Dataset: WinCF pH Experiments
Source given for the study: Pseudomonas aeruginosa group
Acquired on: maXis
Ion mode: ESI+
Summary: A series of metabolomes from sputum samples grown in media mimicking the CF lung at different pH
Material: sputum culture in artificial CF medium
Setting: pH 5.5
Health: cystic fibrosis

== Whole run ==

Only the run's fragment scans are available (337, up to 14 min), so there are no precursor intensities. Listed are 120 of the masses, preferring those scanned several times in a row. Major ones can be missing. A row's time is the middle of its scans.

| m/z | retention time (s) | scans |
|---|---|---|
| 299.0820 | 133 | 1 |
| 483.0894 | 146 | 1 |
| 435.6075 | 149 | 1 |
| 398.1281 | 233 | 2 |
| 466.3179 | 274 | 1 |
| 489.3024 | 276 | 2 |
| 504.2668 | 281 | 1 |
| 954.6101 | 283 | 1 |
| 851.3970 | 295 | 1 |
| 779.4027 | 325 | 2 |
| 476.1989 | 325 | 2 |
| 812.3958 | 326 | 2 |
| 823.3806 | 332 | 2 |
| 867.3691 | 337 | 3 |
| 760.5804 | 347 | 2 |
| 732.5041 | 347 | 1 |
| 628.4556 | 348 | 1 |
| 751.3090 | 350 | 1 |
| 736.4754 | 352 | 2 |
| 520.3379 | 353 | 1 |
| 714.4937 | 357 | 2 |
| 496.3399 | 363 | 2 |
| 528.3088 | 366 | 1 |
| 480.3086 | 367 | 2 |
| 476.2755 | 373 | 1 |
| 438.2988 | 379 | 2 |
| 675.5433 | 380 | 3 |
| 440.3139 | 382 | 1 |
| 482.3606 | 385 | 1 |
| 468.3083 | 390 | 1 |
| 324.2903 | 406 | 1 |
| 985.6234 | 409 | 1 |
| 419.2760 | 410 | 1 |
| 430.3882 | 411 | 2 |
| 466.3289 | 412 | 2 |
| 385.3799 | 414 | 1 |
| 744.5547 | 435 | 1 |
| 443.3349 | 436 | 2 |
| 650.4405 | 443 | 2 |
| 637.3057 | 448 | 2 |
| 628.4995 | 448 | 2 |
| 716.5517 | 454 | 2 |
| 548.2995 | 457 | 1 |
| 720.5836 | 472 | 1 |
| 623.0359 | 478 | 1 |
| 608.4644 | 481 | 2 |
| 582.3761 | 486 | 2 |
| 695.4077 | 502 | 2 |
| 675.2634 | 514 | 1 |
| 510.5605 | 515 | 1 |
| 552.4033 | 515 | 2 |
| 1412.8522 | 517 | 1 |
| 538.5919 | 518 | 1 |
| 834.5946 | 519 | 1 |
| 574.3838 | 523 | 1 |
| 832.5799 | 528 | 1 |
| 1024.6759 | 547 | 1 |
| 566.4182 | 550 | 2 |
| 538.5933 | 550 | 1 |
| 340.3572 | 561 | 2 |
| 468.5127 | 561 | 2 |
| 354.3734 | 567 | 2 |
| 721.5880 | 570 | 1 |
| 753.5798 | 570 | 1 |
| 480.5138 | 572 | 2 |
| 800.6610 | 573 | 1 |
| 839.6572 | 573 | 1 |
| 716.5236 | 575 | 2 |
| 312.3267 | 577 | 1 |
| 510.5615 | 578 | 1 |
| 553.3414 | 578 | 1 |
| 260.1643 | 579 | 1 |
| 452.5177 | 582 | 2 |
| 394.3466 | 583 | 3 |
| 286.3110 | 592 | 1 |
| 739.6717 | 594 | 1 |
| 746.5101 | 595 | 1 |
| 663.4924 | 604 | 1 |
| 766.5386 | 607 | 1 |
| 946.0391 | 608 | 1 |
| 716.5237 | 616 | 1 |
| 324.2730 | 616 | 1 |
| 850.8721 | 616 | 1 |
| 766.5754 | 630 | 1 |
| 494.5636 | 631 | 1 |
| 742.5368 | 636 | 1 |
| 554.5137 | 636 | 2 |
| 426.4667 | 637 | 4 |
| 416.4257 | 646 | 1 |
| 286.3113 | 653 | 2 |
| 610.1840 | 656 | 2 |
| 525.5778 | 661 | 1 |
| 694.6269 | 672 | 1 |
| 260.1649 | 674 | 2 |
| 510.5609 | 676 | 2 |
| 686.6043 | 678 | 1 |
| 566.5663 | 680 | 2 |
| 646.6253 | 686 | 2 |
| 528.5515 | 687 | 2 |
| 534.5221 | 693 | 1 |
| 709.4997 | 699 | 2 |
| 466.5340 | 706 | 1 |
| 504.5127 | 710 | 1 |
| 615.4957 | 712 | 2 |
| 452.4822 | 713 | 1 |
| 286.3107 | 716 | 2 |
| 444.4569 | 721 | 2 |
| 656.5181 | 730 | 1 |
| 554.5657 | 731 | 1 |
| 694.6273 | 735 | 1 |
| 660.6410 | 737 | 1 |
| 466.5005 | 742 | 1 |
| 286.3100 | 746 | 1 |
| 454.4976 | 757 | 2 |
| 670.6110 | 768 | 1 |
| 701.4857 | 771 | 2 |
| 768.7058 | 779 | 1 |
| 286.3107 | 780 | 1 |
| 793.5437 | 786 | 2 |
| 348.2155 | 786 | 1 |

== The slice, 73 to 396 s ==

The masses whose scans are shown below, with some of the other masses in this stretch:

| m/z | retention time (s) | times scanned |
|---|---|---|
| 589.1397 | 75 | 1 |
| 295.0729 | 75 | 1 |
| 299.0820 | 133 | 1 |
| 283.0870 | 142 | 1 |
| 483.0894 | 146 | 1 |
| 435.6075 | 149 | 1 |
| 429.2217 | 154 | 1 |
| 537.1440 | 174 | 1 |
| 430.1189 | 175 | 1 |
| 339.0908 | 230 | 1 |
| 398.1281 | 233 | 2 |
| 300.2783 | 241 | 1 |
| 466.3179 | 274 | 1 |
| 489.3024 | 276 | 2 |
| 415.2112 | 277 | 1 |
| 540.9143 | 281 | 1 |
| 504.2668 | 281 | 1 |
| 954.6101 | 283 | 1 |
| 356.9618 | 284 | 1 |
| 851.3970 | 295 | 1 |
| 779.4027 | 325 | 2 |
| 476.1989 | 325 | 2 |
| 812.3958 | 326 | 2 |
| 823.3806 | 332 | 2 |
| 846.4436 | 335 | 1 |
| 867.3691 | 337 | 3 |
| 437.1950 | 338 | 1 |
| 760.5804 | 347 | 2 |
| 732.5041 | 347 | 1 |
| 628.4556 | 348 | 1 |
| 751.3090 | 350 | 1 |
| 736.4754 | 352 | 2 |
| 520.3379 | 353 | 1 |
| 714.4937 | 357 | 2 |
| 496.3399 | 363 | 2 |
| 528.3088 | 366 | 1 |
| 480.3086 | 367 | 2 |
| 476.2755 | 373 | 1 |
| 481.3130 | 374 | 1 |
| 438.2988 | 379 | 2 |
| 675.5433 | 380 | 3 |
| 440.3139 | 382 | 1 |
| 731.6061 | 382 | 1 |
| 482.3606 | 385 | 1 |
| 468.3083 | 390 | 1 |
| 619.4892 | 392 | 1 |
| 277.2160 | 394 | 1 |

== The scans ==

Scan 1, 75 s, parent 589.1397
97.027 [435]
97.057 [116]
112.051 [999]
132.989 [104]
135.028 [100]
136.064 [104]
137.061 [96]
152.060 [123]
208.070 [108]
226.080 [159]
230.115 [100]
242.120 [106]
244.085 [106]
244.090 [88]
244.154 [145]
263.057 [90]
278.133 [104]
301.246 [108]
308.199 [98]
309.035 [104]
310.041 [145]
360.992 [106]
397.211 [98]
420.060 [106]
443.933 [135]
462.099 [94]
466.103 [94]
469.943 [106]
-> Best ion formula, uncertain: C19H26N8O12P+. (p = 0.63).
Possible structures for C19H25N8O12P [M+H]+ (probability): Nc1ccn(C2OC(COP(=O)(O)OC3C(CO)OC(n4cnc5c(=O)[nH]c(N)nc54)C3O)C(O)C2O)c(=O)n1 25% | N=c1ccn(C2OC(CO)C(O)C2OP(=O)(O)OCC2OC(n3cnc4c(O)nc(=N)[nH]c43)C(O)C2O)c(O)n1 8% | Nc1ccn(C2OC(CO)C(OP(=O)(O)OCC3OC(n4cnc5c(=O)[nH]c(N)nc54)C(O)C3O)C2O)c(=O)n1 7% | Nc1ccn(C2OC(COP(=O)(O)OCC3OC(n4cnc5c(=O)[nH]c(N)nc54)C(O)C3O)C(O)C2O)c(=O)n1 6% | Nc1ccn(C2OC(COP(=O)(O)OC3C(O)C(CO)OC3n3cnc4c(=O)[nH]c(N)nc43)C(O)C2O)c(=O)n1 6% | none of these 48%
Peaks: 112.051: C4H6N3O+ | 132.989: C2HN2O5+ | 244.085: C9H15N3O3P+

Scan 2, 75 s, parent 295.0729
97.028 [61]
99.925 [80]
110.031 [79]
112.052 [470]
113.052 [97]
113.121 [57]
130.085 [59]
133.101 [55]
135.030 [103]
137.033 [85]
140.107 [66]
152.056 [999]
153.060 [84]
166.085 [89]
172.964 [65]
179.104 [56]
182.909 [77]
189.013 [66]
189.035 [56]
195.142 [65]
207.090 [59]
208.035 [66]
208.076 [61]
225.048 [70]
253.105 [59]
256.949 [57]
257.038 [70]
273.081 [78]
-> Small ions: 133.101 C10H13+.

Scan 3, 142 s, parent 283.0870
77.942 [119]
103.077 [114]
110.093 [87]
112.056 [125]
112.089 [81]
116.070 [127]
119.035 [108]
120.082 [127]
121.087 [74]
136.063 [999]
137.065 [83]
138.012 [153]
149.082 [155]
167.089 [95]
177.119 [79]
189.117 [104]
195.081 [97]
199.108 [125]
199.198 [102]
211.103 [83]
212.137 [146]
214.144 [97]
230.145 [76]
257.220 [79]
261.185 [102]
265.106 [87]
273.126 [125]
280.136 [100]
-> Small ions: 121.087 C5H13O3+, 120.082 C8H10N+, 116.070 C5H10NO2+.

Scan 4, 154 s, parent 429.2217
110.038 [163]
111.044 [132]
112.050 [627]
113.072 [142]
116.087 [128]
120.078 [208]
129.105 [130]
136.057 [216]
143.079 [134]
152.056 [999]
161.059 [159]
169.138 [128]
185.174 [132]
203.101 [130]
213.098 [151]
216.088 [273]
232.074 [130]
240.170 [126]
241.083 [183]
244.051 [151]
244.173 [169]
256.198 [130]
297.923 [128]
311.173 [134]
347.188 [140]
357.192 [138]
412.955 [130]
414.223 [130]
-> Not annotated.

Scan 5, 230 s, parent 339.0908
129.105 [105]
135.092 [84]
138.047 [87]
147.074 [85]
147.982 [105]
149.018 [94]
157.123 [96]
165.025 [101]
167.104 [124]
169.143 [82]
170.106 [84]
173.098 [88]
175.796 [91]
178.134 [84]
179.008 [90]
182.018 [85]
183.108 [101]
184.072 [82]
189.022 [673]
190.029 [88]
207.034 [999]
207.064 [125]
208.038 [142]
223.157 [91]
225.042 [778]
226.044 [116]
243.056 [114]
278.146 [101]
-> Likely siloxane background ion. This scan alone may not settle the call. (p = 0.93)

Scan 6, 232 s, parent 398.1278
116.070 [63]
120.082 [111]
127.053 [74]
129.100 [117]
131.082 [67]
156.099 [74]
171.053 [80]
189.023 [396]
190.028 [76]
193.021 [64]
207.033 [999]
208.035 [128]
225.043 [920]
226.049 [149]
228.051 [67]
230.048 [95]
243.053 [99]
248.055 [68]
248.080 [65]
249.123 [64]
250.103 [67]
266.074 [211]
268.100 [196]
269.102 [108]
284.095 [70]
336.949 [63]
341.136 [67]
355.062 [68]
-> Small ions: 116.070 C5H10NO2+.

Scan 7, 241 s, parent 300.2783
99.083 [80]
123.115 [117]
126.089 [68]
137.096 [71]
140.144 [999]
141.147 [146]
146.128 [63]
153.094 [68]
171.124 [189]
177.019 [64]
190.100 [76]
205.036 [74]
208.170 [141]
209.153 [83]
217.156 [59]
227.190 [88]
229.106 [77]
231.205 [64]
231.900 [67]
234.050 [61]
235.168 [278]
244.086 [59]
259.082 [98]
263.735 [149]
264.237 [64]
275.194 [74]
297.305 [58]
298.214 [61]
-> Unassigned.

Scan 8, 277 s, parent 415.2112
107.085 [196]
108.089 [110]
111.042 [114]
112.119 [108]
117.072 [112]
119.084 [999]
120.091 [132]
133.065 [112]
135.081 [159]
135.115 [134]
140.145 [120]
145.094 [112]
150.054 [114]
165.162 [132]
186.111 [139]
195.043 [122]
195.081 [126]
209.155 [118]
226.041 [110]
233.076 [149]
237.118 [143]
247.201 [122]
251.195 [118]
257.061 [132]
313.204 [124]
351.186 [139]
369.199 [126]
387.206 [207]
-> Best ion formula, uncertain: C24H31O6+. This scan alone may not settle the call. Much of the strong signal is not assigned to this ion.

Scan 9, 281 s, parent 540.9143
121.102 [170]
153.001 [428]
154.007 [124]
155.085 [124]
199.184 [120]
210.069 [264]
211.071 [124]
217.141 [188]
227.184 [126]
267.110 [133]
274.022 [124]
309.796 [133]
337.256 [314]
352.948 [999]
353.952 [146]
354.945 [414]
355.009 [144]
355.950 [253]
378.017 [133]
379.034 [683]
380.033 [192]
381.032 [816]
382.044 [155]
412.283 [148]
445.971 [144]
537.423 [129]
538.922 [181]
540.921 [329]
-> Small ions: 155.085 C12H11+.

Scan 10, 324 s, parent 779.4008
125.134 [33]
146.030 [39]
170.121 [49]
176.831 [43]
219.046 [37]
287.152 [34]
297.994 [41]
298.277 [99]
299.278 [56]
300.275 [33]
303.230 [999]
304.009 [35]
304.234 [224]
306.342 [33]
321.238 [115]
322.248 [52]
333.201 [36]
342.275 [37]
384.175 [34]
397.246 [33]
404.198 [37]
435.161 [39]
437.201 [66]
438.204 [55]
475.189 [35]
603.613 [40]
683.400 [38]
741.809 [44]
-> Best ion formula, uncertain: C45H55N4O8+. Another ion of the same compound would help confirm this. (p = 0.65).
Peaks: 299.278: C16H35N4O+ | 321.238: C15H33N2O5+ | 322.248: C18H32N3O2+

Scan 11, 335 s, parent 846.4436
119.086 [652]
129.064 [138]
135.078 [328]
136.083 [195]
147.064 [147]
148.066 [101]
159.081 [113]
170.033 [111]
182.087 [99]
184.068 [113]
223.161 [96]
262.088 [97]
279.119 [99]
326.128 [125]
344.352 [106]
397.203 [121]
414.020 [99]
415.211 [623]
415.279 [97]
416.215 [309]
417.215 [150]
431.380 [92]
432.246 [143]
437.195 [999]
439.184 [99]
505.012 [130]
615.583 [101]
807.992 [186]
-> Tentatively Dimethyldibenzylidene sorbitol, Cc1ccc(C2OC3COC(c4ccc(C)c(C)c4)OC3C(C(O)CO)O2)cc1C or a related isomer (C24H30O6, [2M+NH4]+). Another ion of the same compound would help confirm this. (p = 0.55).
Peaks: 119.086: C9H11+ | 159.081: C11H11O+ | 326.128: C23H18O2+• | 344.352: C21H46NO2+ | 397.203: C27H27NO2+• | 415.211: C24H31O6+ | 417.215: C23H31NO6+• | 432.246: C17H38NO11+ | 437.195: C26H29O6+

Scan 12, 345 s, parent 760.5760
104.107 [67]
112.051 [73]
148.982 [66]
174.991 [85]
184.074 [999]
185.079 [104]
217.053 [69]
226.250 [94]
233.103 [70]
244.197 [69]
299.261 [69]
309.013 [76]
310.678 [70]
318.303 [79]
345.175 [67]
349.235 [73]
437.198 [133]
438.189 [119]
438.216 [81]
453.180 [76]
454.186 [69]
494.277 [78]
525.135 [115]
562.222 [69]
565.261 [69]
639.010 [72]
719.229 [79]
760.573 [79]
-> A weak lead: PC 34:2, C42H80NO8P, [M+H]+. What was isolated is the M+2 isotope of that ion. (p = 0.54)

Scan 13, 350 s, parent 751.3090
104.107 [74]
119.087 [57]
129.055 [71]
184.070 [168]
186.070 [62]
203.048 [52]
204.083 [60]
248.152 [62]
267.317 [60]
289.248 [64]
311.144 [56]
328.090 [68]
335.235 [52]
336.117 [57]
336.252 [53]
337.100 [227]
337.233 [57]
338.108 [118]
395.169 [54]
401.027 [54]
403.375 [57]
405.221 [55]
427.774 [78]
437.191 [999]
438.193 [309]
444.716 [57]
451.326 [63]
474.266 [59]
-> Small ions: 129.055 C6H9O3+, 104.107 C5H14NO+.

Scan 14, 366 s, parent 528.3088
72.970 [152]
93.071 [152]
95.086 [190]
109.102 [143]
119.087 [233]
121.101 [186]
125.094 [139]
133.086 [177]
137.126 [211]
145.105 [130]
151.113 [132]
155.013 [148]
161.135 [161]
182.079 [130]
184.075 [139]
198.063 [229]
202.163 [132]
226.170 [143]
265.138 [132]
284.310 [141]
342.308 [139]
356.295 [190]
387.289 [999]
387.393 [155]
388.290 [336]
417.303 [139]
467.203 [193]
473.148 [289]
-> Best ion formula, uncertain: C27H47NO7P+.

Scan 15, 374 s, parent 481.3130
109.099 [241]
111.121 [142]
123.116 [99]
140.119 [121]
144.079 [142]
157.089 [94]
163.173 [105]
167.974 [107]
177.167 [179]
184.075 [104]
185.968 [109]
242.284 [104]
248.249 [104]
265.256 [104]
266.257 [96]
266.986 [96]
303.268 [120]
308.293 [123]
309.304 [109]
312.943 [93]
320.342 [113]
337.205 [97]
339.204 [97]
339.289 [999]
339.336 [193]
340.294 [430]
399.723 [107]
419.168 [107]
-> Best ion formula, uncertain: C23H47NO7P+. What was isolated is the M+1 isotope of that ion.

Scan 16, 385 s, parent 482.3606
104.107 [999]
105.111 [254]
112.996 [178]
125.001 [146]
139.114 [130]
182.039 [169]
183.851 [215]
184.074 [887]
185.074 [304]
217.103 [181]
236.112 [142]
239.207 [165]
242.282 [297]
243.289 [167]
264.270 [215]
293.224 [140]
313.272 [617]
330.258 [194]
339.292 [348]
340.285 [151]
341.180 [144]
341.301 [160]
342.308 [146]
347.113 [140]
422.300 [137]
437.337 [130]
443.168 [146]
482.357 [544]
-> Mass differences fit CH3NO to 437.337. Small ions: 104.107 C5H14NO+.

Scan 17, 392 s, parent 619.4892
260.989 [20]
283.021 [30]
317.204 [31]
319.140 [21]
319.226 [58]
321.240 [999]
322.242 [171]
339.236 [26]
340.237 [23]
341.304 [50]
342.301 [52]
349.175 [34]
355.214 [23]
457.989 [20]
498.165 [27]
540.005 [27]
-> Best ion formula, uncertain: C36H68NaO6+. (p = 0.82).
Peaks: 321.240: C18H34NaO3+ | 341.304: C21H41O3+

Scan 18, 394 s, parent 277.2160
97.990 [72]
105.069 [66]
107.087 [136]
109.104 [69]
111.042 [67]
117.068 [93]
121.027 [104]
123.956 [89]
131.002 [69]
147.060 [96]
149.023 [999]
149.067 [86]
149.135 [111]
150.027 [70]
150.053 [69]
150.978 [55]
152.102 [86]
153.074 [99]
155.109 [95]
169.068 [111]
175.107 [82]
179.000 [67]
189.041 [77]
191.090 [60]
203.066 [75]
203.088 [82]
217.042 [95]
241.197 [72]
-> Best ion formula, uncertain: C18H29O2+. Much of the strong signal is not assigned to this ion.

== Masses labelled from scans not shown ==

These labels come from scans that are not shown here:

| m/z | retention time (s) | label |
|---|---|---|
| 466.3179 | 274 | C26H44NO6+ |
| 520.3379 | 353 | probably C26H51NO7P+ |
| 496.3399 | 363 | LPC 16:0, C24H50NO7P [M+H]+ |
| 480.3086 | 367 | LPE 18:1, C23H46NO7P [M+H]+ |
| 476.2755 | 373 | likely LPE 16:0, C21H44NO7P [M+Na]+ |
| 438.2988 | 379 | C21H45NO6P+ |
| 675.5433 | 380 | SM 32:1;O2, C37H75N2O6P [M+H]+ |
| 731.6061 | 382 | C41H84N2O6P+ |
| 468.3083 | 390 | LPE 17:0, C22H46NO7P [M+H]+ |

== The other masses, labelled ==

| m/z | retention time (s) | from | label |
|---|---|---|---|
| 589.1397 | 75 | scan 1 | tentatively C19H26N8O12P+ |
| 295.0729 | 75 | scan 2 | unlabelled |
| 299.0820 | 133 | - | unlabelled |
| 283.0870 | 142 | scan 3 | unlabelled |
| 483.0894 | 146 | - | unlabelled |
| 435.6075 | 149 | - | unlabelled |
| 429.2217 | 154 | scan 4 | unlabelled |
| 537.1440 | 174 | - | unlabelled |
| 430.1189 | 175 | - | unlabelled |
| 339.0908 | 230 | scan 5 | probably a siloxane background ion |
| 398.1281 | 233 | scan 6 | unlabelled |
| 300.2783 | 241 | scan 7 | unlabelled |
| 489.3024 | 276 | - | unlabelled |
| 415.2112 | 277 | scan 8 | tentatively C24H31O6+ (the spectrum may be mixed) |
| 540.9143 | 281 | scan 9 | unlabelled |
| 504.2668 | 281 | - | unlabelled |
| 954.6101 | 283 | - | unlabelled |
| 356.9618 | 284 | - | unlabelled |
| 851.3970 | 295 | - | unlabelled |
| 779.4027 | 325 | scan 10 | tentatively C45H55N4O8+ |
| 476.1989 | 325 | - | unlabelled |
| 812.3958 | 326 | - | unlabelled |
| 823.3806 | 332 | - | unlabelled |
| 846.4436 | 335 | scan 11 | tentatively Dimethyldibenzylidene sorbitol or an isomer, C24H30O6 [2M+NH4]+ |
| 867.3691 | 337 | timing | probably [2M+K]+ of the molecule that gives 846.4436 (tentatively Dimethyldibenzylidene sorbitol or an isomer) |
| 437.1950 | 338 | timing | probably [M+Na]+ of the molecule that gives 846.4436 (tentatively Dimethyldibenzylidene sorbitol or an isomer) |
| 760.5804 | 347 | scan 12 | perhaps an isotope peak of C42H81NO8P+ |
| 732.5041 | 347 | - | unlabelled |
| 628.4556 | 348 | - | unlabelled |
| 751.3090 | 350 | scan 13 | unlabelled |
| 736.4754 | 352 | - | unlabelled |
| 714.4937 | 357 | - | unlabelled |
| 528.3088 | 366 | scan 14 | tentatively C27H47NO7P+ |
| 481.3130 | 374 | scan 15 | perhaps an isotope peak of C23H47NO7P+ |
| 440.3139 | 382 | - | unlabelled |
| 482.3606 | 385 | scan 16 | unlabelled |
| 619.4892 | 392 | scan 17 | tentatively C36H68NaO6+ |
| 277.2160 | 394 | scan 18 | tentatively C18H29O2+ (the spectrum may be mixed) |

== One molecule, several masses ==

- At 335 s, 3 masses probably come from one molecule, tentatively Dimethyldibenzylidene sorbitol or an isomer (C24H30O6): 846.4436 [2M+NH4]+, 437.1950 [M+Na]+ and 867.3691 [2M+K]+.